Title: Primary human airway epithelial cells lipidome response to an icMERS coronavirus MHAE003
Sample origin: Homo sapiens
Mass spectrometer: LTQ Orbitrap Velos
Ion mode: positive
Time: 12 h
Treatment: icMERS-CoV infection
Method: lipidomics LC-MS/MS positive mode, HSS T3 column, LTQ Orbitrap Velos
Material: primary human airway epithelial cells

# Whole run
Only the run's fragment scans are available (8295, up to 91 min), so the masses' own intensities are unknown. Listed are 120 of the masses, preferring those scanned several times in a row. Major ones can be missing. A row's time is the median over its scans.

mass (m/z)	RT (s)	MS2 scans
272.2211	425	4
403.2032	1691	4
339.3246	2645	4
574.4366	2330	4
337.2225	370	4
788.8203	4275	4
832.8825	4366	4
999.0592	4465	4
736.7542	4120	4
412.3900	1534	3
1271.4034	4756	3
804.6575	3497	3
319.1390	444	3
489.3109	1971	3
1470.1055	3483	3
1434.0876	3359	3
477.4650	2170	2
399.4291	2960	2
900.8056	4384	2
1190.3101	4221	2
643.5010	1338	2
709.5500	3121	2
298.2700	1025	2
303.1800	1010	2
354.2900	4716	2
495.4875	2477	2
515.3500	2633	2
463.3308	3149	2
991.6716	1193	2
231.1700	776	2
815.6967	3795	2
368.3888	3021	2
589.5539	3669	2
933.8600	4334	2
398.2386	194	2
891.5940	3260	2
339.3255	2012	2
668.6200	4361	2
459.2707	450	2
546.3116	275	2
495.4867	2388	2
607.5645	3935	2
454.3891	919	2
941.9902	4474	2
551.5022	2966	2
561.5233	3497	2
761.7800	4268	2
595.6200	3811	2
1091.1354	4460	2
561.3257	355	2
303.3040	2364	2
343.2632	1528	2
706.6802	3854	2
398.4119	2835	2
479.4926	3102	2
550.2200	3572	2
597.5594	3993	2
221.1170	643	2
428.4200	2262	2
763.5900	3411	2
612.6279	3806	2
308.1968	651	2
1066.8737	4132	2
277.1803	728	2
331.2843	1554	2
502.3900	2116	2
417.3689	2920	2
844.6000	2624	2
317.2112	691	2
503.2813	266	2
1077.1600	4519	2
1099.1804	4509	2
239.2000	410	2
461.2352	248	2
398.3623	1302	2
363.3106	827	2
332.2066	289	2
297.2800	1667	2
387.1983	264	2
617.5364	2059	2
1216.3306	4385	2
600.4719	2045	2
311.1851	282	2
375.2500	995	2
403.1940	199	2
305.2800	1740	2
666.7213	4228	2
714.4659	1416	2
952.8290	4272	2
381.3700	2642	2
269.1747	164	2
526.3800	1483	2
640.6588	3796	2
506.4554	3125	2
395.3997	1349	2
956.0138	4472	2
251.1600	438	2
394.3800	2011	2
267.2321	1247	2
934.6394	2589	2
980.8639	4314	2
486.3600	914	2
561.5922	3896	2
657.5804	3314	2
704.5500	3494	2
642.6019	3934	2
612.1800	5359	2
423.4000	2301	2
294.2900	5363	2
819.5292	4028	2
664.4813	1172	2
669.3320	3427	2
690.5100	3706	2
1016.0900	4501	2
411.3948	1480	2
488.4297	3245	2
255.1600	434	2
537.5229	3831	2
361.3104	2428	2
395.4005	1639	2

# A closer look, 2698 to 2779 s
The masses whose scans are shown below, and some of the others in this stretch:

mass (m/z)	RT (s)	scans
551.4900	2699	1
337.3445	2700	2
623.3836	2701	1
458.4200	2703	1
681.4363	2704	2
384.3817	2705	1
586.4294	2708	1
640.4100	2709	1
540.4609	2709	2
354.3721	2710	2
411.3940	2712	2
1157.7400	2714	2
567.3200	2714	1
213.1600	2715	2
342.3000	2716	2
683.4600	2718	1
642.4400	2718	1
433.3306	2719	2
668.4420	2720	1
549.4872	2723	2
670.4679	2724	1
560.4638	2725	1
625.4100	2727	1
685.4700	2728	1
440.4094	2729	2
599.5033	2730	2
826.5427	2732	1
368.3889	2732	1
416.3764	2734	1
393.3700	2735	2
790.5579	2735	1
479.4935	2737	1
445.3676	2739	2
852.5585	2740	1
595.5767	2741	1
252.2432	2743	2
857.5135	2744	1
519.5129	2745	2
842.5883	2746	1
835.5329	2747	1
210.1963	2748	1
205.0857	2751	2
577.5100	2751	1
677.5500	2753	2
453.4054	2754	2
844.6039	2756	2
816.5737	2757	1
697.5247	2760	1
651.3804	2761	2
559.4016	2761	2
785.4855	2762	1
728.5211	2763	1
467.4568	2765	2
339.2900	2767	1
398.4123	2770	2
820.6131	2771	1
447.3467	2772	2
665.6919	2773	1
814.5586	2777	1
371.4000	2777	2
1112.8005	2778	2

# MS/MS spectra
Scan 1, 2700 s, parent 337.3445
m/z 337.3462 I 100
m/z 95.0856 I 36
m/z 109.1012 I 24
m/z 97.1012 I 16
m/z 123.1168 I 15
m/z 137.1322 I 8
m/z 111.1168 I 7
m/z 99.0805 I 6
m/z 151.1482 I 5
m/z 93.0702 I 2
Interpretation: Ion C23H45O+, likely [M+H]+ of C23H44O; structure open. (p = 0.95).
Ranked candidates for C23H44O [M+H]+:
tricos-14-en-6-one, CCCCCCCCC=CCCCCCCCC(=O)CCCCC: 0.09
tricos-14-en-2-one, CCCCCCCCC=CCCCCCCCCCCCC(C)=O: 0.04
something else: 0.87
Annotated peaks:
93.0702: C7H9+
95.0856: C7H11+
97.1012: C7H13+
99.0805: C6H11O+
109.1012: C8H13+
111.1168: C8H15+
123.1168: C9H15+
137.1322: C10H17+
151.1482: C11H19+ (C12H26O lost)
337.3462: C23H45O+ (precursor)

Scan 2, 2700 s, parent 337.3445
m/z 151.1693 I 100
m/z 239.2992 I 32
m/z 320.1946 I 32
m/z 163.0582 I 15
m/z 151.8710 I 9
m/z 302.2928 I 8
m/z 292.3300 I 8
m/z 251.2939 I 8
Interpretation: Ion formula C23H45O+; adduct and structure open. This scan alone may not settle the call. Much of the strong signal is not assigned to this ion.

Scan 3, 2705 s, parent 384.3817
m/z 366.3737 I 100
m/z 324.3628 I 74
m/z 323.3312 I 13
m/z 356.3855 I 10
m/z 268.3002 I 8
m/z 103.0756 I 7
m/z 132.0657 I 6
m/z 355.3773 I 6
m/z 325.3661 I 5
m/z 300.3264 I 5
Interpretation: Ion C24H50NO2+, likely [M+H]+ of C24H49NO2; structure open. (p = 0.87).
Annotated peaks:
103.0756: C5H11O2+
268.3002: C18H38N+ (C6H12O2 lost)
300.3264: C19H42NO+ (C5H8O lost)
323.3312: C22H43O+ (C2H7NO lost)
324.3628: C22H46N+ (C2H4O2 lost)
366.3737: C24H48NO+ (H2O lost)

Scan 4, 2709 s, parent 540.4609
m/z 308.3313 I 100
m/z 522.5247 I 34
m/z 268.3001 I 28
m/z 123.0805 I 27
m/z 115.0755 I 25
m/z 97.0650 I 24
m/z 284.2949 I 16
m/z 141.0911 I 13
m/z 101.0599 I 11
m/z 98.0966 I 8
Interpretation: Ion formula C32H62NO5+; adduct and structure open. (p = 0.93).
Annotated peaks:
97.0650: C6H9O+
98.0966: C6H12N+
101.0599: C5H9O2+
115.0755: C6H11O2+
123.0805: C8H11O+
141.0911: C8H13O2+
268.3001: C18H38N+
284.2949: C18H38NO+
308.3313: C21H42N+

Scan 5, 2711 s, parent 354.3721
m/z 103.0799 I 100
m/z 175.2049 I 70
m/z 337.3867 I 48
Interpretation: Ion formula C23H48NO+; adduct and structure open. This scan alone may not settle the call. Much of the strong signal is not assigned to this ion.

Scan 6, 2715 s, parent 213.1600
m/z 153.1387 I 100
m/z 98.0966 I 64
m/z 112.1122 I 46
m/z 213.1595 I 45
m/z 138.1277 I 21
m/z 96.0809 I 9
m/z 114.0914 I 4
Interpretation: Ion C11H21N2O2+, likely [M+H]+ of C11H20N2O2; structure open. (p = 0.90).
Annotated peaks:
96.0809: C6H10N+ (C5H11NO2 lost)
98.0966: C6H12N+ (C5H9NO2 lost)
112.1122: C7H14N+ (C4H7NO2 lost)
114.0914: C6H12NO+ (C5H9NO lost)
138.1277: C9H16N+ (C2H5NO2 lost)
153.1387: C9H17N2+ (C2H4O2 lost)
213.1595: C11H21N2O2+ (precursor)

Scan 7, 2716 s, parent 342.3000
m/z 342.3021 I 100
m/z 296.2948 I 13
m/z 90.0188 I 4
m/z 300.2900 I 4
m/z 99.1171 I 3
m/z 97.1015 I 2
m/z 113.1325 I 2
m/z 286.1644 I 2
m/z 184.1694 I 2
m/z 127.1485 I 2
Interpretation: Ion C20H40NO3+, likely [M+H]+ of C20H39NO3; structure open. (p = 0.92). Class: Carboxylic acids and derivatives.
Annotated peaks:
90.0188: C2H4NO3+
97.1015: C7H13+
99.1171: C7H15+
113.1325: C8H17+
127.1485: C9H19+
184.1694: C11H22NO+ (C9H18O2 lost)
296.2948: C19H38NO+ (CH2O2 lost)
300.2900: C18H38NO2+ (C2H2O lost)
342.3021: C20H40NO3+ (precursor)

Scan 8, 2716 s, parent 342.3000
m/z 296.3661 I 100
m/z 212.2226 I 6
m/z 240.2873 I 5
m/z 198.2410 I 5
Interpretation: Ion formula C20H40NO3+; adduct and structure open. This scan alone may not settle the call. Much of the strong signal is not assigned to this ion.

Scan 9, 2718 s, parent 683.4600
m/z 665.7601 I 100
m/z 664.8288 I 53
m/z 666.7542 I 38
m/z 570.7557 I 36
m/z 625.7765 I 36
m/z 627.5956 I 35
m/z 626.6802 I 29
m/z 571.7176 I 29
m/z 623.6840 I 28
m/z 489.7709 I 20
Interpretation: Best ion formula, uncertain: C40H63N2O7+. Another ion of the same compound would help confirm this. Much of the strong signal is not assigned to this ion.

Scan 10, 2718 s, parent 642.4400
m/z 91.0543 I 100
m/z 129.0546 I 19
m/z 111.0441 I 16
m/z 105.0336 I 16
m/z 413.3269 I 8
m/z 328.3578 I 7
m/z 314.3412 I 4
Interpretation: Ion C38H60NO7+, likely [M+NH4]+ of C38H56O7; structure open. (p = 0.96).
Ranked candidates for C38H56O7 [M+NH4]+:
CCCCCCCCCCCCCCCCCC(=O)OCC(O)C1OC(c2ccccc2)OC2COC(c3ccccc3)OC21: 0.07
CC(C)CCCCCCCCCCCCCCC(=O)OCC(O)C1OC(c2ccccc2)OC2COC(c3ccccc3)OC21: 0.04
something else: 0.89
Annotated peaks:
91.0543: C7H7+
105.0336: C7H5O+
111.0441: C6H7O2+
129.0546: C6H9O3+
314.3412: C20H44NO+
328.3578: C21H46NO+
413.3269: C24H45O5+

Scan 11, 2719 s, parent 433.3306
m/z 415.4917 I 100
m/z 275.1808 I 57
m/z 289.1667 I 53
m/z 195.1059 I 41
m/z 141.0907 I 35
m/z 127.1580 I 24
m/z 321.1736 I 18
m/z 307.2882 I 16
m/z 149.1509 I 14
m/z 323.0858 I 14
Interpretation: Best ion formula, uncertain: C27H45O4+. This scan alone may not settle the call. Much of the strong signal is not assigned to this ion.

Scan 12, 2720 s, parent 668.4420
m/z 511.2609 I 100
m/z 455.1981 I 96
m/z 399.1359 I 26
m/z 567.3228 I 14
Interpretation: Formula candidates: C40H63NO5P+, score 0.09. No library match.

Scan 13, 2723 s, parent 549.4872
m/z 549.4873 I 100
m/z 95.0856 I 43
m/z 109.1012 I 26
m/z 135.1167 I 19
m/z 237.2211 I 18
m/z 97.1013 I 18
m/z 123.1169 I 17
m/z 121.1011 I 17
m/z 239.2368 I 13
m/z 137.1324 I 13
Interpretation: Ion C35H65O4+, likely [M+H-H2O]+ of C35H66O5; structure open. (p = 0.92). Class: Glycerolipids.
Annotated peaks:
95.0856: C7H11+
97.1013: C7H13+
109.1012: C8H13+
121.1011: C9H13+
123.1169: C9H15+
135.1167: C10H15+
137.1324: C10H17+
237.2211: C16H29O+
239.2368: C16H31O+
549.4873: C35H65O4+ (precursor)

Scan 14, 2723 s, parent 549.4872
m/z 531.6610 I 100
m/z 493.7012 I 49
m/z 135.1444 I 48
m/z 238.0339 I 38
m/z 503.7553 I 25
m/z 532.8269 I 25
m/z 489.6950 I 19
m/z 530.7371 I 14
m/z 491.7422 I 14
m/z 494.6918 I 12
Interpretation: Ion formula C35H65O4+; adduct and structure open. This scan alone may not settle the call.

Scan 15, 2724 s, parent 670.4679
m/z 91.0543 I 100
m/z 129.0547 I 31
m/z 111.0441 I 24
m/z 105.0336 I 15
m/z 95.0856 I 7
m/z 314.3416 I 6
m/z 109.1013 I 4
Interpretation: Fragments with one fitting formula: 95.0856 C7H11+, 91.0543 C7H7+. Commonly read as 91.0543 (benzyl or tropylium), though other structures fit. Formula candidates: C40H64NO7+, score 0.34. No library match.

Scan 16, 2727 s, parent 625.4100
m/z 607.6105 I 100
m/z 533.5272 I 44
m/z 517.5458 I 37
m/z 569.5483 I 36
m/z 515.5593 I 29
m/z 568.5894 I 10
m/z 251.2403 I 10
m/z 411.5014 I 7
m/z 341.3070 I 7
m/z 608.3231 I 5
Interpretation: Best ion formula, uncertain: C38H57O7+. Another ion of the same compound would help confirm this. Much of the strong signal is not assigned to this ion.

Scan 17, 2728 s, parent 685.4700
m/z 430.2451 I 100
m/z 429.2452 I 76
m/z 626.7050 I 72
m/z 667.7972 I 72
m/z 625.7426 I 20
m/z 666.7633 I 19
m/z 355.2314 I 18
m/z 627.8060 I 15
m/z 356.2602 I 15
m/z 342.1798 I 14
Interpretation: Likely siloxane background ion. This scan alone may not settle the call. (p = 0.93)

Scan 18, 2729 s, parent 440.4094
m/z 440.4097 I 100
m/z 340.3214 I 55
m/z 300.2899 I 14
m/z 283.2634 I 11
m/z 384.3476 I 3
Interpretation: Ion C27H54NO3+, likely [M+H]+ of C27H53NO3; structure open. (p = 0.94).
Ranked candidates for C27H53NO3 [M+H]+:
CCCCCCCCCCCCCCCC(=O)OCCN1C(C)(C)CC(O)CC1(C)C (in silico): 0.20
something else: 0.80
Annotated peaks:
283.2634: C18H35O2+ (C9H19NO lost)
300.2899: C18H38NO2+ (C9H16O lost)
340.3214: C21H42NO2+ (C6H12O lost)
384.3476: C23H46NO3+ (C4H8 lost)
440.4097: C27H54NO3+ (precursor)

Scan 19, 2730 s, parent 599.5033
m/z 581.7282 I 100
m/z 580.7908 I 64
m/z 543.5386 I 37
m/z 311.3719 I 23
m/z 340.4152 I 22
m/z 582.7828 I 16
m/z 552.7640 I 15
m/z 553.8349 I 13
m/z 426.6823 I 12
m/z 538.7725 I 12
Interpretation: Likely inorganic or metal-containing ion. (p = 0.65)

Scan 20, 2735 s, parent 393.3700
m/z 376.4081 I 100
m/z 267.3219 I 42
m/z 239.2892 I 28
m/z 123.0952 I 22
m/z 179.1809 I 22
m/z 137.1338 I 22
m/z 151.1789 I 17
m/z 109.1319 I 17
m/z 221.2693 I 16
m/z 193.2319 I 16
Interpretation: Best ion formula, uncertain: C26H49O2+. This scan alone may not settle the call. Much of the strong signal is not assigned to this ion.

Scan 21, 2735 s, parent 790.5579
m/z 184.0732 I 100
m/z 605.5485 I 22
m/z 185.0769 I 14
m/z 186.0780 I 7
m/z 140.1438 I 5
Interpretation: Ion C42H81NO10P+, likely [M+H]+ of C42H80NO10P; structure open. (p = 0.89). Class: Glycerophospholipids.
Annotated peaks:
140.1438: C9H18N+
184.0732: C5H15NO4P+
605.5485: C39H73O4+ (C3H8NO6P lost)

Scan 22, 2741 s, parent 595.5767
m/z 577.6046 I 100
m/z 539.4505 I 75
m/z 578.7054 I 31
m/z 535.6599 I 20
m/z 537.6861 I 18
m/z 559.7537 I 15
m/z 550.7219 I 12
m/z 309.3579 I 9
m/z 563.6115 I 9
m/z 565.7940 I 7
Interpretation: Likely inorganic or metal-containing ion. (p = 0.65)

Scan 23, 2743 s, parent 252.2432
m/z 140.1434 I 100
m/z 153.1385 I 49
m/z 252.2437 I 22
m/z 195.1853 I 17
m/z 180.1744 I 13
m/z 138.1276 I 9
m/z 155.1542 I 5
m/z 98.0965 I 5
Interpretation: Ion C15H30N3+, likely [M+H]+ of C15H29N3; structure open. (p = 0.98).
Annotated peaks:
98.0965: C6H12N+ (C9H18N2 lost)
138.1276: C9H16N+ (C6H14N2 lost)
140.1434: C9H18N+ (C6H12N2 lost)
153.1385: C9H17N2+ (C6H13N lost)
155.1542: C9H19N2+ (C6H11N lost)
180.1744: C12H22N+ (C3H8N2 lost)
195.1853: C12H23N2+ (C3H7N lost)
252.2437: C15H30N3+ (precursor)

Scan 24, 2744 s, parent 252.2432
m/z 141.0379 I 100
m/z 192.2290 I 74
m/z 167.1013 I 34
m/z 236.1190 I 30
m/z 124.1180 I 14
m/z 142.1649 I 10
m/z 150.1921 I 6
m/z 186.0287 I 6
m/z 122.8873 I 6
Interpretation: Ion formula C15H30N3+; adduct and structure open. This scan alone may not settle the call. Much of the strong signal is not assigned to this ion.

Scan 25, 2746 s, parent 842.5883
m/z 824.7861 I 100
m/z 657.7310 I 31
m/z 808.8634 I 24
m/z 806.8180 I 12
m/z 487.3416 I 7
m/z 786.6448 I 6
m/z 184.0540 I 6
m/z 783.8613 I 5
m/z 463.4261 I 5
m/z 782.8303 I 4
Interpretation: Best ion formula, uncertain: C46H85NO10P+. This scan alone may not settle the call. Much of the strong signal is not assigned to this ion.

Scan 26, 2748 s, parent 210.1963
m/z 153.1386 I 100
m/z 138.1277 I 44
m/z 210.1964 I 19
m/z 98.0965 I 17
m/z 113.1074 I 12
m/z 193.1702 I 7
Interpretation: Ion C12H24N3+, likely [M+H]+ of C12H23N3; structure open. (p = 0.85).
Annotated peaks:
98.0965: C6H12N+ (C6H12N2 lost)
113.1074: C6H13N2+ (C6H11N lost)
138.1277: C9H16N+ (C3H8N2 lost)
153.1386: C9H17N2+ (C3H7N lost)
193.1702: C12H21N2+ (NH3 lost)
210.1964: C12H24N3+ (precursor)

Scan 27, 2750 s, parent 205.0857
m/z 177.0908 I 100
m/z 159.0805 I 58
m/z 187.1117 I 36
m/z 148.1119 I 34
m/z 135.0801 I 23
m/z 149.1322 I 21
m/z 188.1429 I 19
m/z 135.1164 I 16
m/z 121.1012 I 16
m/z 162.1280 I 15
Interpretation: Best ion formula, uncertain: C12H13O3+. (p = 0.82).
Annotated peaks:
121.1012: C9H13+ (C3O3 lost)
135.0801: C9H11O+ (C3H2O2 lost)
159.0805: C11H11O+ (CH2O2 lost)
177.0908: C11H13O2+ (CO lost)

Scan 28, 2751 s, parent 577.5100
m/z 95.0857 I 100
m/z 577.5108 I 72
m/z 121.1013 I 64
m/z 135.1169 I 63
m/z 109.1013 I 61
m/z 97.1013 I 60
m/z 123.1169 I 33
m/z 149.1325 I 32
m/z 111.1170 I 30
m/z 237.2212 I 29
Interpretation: Fragments with one fitting formula: 149.1325 C11H17+, 135.1169 C10H15+, 123.1169 C9H15+, 121.1013 C9H13+, 111.1170 C8H15+, 109.1013 C8H13+, 97.1013 C7H13+, 95.0857 C7H11+. Formula candidates: C37H70O2P+, score 0.81. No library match.

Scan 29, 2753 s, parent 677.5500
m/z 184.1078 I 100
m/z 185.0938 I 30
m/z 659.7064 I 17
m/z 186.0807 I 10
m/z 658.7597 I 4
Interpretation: Best ion formula, uncertain: C45H73O4+. This scan alone may not settle the call.

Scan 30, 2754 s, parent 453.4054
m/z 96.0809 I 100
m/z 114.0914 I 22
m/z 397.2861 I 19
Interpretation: Formula candidates: C27H53N2O3+, score 0.63. Top candidate: [M+H]+ of C27H52N2O3. Under C27H53N2O3+: assigned ions: 114.0914 C6H12NO+, 96.0809 C6H10N+. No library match.

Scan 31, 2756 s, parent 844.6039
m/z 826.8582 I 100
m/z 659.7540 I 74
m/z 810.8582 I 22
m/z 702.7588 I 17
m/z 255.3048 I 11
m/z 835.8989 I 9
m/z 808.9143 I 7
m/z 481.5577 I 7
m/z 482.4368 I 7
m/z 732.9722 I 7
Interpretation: Best ion formula, uncertain: C46H87NO10P+. This scan alone may not settle the call. Much of the strong signal is not assigned to this ion.

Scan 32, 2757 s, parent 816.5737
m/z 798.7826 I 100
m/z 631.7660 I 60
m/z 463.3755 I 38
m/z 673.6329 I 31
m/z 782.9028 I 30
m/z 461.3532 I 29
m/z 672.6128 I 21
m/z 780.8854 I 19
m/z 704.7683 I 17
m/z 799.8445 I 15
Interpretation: Best ion formula, uncertain: C44H83NO10P+. This scan alone may not settle the call. Much of the strong signal is not assigned to this ion.

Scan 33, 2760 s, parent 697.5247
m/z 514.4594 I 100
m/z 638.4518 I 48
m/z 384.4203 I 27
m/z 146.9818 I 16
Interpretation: Lipid SM 32:1;O2 (C37H75N2O6P, [M+Na]+); chains and positions are not fixed. (p = 0.96).
Annotated peaks:
146.9818: C2H5NaO4P+
384.4203: C25H54NO+
638.4518: C34H66NNaO6P+ (C3H9N lost)

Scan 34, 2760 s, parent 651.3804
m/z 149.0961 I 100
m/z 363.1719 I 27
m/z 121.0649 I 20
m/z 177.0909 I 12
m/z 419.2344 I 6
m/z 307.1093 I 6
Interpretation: Formula candidates: C39H56O6P+, score 0.30. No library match.

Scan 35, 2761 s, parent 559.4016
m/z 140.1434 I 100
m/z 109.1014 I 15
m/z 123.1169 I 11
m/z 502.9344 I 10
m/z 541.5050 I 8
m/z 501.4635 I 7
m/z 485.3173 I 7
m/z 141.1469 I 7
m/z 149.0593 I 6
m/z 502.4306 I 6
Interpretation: Fragments with one fitting formula: 140.1434 C9H18N+, 123.1169 C9H15+, 109.1014 C8H13+. No formula scored well. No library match.

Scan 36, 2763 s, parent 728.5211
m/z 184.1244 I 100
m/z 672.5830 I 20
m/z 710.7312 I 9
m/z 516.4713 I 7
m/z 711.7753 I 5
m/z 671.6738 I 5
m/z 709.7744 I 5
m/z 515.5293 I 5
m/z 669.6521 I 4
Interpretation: A weak lead: PC 32:3, C40H74NO8P, [M+H]+. (p = 0.58)

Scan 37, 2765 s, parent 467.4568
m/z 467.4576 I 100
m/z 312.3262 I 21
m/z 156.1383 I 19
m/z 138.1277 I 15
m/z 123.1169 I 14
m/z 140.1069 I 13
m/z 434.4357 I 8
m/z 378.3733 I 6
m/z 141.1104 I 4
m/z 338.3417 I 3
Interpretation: Ion C29H59N2O2+, likely [M+H]+ of C29H58N2O2; structure open. (p = 0.88).
Ranked candidates for C29H58N2O2 [M+H]+:
CCCCCCCCCCCCCCCCCCCC(=O)NC1CC(C)(C)N(O)C(C)(C)C1 (in silico): 0.20
something else: 0.80
Annotated peaks:
123.1169: C9H15+
138.1277: C9H16N+
140.1069: C8H14NO+
156.1383: C9H18NO+
312.3262: C20H42NO+ (C9H17NO lost)
338.3417: C22H44NO+ (C7H15NO lost)
378.3733: C25H48NO+ (C4H11NO lost)
467.4576: C29H59N2O2+ (precursor)

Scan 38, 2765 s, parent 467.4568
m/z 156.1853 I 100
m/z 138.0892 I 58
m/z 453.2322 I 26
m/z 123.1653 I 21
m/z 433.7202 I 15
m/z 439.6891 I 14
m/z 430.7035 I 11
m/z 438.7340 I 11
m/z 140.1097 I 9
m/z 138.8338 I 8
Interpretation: Best ion formula, uncertain: C29H59N2O2+. This scan alone may not settle the call. Much of the strong signal is not assigned to this ion.

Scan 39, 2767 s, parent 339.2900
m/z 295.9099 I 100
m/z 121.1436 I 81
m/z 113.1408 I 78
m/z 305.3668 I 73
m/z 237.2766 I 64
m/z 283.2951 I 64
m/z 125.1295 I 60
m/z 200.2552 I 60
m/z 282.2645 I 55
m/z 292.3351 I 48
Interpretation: Best ion formula, uncertain: C21H39O3+. This scan alone may not settle the call. Much of the strong signal is not assigned to this ion.

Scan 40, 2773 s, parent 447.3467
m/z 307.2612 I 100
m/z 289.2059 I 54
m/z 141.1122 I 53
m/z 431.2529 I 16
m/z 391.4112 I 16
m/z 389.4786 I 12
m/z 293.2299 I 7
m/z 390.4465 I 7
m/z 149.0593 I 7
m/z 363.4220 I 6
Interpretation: Best ion formula, uncertain: C28H47O4+. This scan alone may not settle the call. Much of the strong signal is not assigned to this ion.

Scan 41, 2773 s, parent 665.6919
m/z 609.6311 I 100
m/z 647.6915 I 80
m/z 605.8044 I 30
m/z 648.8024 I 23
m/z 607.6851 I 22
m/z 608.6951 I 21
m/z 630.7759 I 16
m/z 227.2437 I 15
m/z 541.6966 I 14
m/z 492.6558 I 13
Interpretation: Likely inorganic or metal-containing ion. (p = 0.65)

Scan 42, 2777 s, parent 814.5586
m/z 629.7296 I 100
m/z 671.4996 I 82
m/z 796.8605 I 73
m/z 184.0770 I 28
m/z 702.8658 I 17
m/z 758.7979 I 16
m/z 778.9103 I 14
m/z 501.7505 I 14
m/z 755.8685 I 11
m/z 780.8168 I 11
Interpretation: Best ion formula, uncertain: C44H81NO10P+. Much of the strong signal is not assigned to this ion.

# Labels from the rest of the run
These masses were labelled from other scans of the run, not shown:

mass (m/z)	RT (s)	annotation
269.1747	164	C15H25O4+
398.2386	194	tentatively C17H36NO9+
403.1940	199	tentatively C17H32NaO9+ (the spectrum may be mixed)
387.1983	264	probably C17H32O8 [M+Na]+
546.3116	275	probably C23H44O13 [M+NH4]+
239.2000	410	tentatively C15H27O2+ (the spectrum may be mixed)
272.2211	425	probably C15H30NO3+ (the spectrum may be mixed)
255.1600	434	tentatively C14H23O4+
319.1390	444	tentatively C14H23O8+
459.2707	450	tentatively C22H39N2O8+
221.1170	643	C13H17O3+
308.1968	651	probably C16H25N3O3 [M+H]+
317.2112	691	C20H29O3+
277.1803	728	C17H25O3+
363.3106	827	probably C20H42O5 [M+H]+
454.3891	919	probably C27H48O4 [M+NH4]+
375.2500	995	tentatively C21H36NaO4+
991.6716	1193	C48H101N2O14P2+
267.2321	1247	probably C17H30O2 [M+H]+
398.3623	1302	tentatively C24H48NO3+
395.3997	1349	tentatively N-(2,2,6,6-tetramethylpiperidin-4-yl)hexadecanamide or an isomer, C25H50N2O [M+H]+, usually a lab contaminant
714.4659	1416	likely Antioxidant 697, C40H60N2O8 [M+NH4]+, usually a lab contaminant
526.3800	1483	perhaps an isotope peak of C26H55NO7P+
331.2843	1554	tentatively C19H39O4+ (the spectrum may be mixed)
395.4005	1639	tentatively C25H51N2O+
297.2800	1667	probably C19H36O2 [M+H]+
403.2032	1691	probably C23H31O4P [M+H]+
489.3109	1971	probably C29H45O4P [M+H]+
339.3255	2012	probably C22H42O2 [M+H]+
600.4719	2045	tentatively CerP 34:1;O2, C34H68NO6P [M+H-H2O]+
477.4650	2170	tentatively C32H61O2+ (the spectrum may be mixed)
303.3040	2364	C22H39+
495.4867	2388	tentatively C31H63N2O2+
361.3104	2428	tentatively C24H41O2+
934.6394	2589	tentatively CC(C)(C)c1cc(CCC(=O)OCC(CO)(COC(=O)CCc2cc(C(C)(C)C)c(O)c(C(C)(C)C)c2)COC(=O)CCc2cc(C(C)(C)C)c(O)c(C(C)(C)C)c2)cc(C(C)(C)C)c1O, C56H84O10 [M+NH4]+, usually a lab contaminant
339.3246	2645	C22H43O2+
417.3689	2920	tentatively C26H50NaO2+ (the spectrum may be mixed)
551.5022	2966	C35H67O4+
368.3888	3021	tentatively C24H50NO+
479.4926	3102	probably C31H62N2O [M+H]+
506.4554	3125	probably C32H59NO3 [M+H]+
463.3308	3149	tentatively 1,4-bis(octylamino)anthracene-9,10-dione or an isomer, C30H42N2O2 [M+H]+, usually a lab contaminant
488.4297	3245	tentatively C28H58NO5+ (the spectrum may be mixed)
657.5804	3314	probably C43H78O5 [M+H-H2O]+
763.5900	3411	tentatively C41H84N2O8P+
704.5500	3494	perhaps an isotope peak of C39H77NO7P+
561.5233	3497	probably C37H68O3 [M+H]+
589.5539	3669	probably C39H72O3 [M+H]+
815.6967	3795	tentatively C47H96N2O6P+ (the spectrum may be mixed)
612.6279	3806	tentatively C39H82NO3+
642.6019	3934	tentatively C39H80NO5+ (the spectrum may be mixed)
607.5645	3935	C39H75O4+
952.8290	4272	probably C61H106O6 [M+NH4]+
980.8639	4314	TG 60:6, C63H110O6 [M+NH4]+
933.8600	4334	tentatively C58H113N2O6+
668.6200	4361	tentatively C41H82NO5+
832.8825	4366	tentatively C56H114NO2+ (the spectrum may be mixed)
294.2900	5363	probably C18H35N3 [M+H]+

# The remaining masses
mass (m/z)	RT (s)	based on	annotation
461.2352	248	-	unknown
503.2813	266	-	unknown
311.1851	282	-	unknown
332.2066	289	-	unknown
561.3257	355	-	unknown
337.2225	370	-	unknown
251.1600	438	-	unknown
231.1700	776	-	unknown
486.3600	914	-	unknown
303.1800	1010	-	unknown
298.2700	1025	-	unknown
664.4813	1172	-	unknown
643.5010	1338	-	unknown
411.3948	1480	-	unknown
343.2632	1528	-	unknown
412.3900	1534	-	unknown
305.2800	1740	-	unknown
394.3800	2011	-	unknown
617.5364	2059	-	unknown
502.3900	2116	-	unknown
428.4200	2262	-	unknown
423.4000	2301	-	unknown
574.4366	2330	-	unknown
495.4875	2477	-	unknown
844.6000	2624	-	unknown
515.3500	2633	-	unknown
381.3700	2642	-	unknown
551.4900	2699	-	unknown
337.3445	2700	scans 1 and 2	probably C23H44O [M+H]+
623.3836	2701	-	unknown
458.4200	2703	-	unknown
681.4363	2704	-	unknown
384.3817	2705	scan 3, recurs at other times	probably C24H49NO2 [M+H]+ (perhaps background, or a peak's tail)
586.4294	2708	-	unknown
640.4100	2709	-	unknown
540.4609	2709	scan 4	C32H62NO5+
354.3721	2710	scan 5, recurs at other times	probably C23H48NO+ (the spectrum may be mixed) (perhaps background, or a peak's tail)
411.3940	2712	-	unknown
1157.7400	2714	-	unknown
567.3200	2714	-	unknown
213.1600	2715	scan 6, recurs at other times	probably C11H20N2O2 [M+H]+ (perhaps background, or a peak's tail)
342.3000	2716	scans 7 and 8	probably C20H39NO3 [M+H]+
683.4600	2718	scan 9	tentatively C40H63N2O7+ (the spectrum may be mixed)
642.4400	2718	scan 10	probably C38H56O7 [M+NH4]+
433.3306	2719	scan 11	tentatively C27H45O4+ (the spectrum may be mixed)
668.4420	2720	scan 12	unknown
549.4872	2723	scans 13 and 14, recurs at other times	probably C35H66O5 [M+H-H2O]+ (perhaps background, or a peak's tail)
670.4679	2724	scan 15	unknown
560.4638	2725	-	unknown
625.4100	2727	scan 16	tentatively C38H57O7+ (the spectrum may be mixed)
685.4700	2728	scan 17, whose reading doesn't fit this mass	unknown
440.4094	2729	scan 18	probably C27H53NO3 [M+H]+
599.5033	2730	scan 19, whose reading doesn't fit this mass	unknown
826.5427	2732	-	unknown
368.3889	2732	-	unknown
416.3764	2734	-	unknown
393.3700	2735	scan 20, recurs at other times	tentatively C26H49O2+ (the spectrum may be mixed) (perhaps background, or a peak's tail)
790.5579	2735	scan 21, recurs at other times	probably C42H80NO10P [M+H]+ (perhaps background, or a peak's tail)
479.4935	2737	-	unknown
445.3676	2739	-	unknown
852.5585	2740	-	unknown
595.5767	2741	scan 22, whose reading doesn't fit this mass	unknown
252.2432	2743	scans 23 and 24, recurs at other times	probably C15H29N3 [M+H]+ (perhaps background, or a peak's tail)
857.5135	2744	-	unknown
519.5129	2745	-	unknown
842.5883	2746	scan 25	tentatively C46H85NO10P+ (the spectrum may be mixed)
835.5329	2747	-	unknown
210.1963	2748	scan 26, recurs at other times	probably C12H23N3 [M+H]+ (perhaps background, or a peak's tail)
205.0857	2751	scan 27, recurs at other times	tentatively C12H13O3+ (perhaps background, or a peak's tail)
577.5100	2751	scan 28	unknown
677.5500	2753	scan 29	tentatively C45H73O4+
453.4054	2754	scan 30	unknown
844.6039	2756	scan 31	tentatively C46H87NO10P+ (the spectrum may be mixed)
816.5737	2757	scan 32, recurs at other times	tentatively C44H83NO10P+ (the spectrum may be mixed) (perhaps background, or a peak's tail)
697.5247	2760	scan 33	SM 32:1;O2, C37H75N2O6P [M+Na]+
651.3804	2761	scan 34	unknown
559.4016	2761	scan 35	unknown
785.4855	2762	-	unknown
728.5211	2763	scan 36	tentatively PC 32:3, C40H74NO8P [M+H]+
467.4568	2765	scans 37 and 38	probably C29H58N2O2 [M+H]+
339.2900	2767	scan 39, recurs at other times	tentatively C21H39O3+ (the spectrum may be mixed) (perhaps background, or a peak's tail)
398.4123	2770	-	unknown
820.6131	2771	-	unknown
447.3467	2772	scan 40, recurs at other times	tentatively C28H47O4+ (the spectrum may be mixed) (perhaps background, or a peak's tail)
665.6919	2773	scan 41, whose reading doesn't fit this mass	unknown
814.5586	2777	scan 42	tentatively C44H81NO10P+ (the spectrum may be mixed)
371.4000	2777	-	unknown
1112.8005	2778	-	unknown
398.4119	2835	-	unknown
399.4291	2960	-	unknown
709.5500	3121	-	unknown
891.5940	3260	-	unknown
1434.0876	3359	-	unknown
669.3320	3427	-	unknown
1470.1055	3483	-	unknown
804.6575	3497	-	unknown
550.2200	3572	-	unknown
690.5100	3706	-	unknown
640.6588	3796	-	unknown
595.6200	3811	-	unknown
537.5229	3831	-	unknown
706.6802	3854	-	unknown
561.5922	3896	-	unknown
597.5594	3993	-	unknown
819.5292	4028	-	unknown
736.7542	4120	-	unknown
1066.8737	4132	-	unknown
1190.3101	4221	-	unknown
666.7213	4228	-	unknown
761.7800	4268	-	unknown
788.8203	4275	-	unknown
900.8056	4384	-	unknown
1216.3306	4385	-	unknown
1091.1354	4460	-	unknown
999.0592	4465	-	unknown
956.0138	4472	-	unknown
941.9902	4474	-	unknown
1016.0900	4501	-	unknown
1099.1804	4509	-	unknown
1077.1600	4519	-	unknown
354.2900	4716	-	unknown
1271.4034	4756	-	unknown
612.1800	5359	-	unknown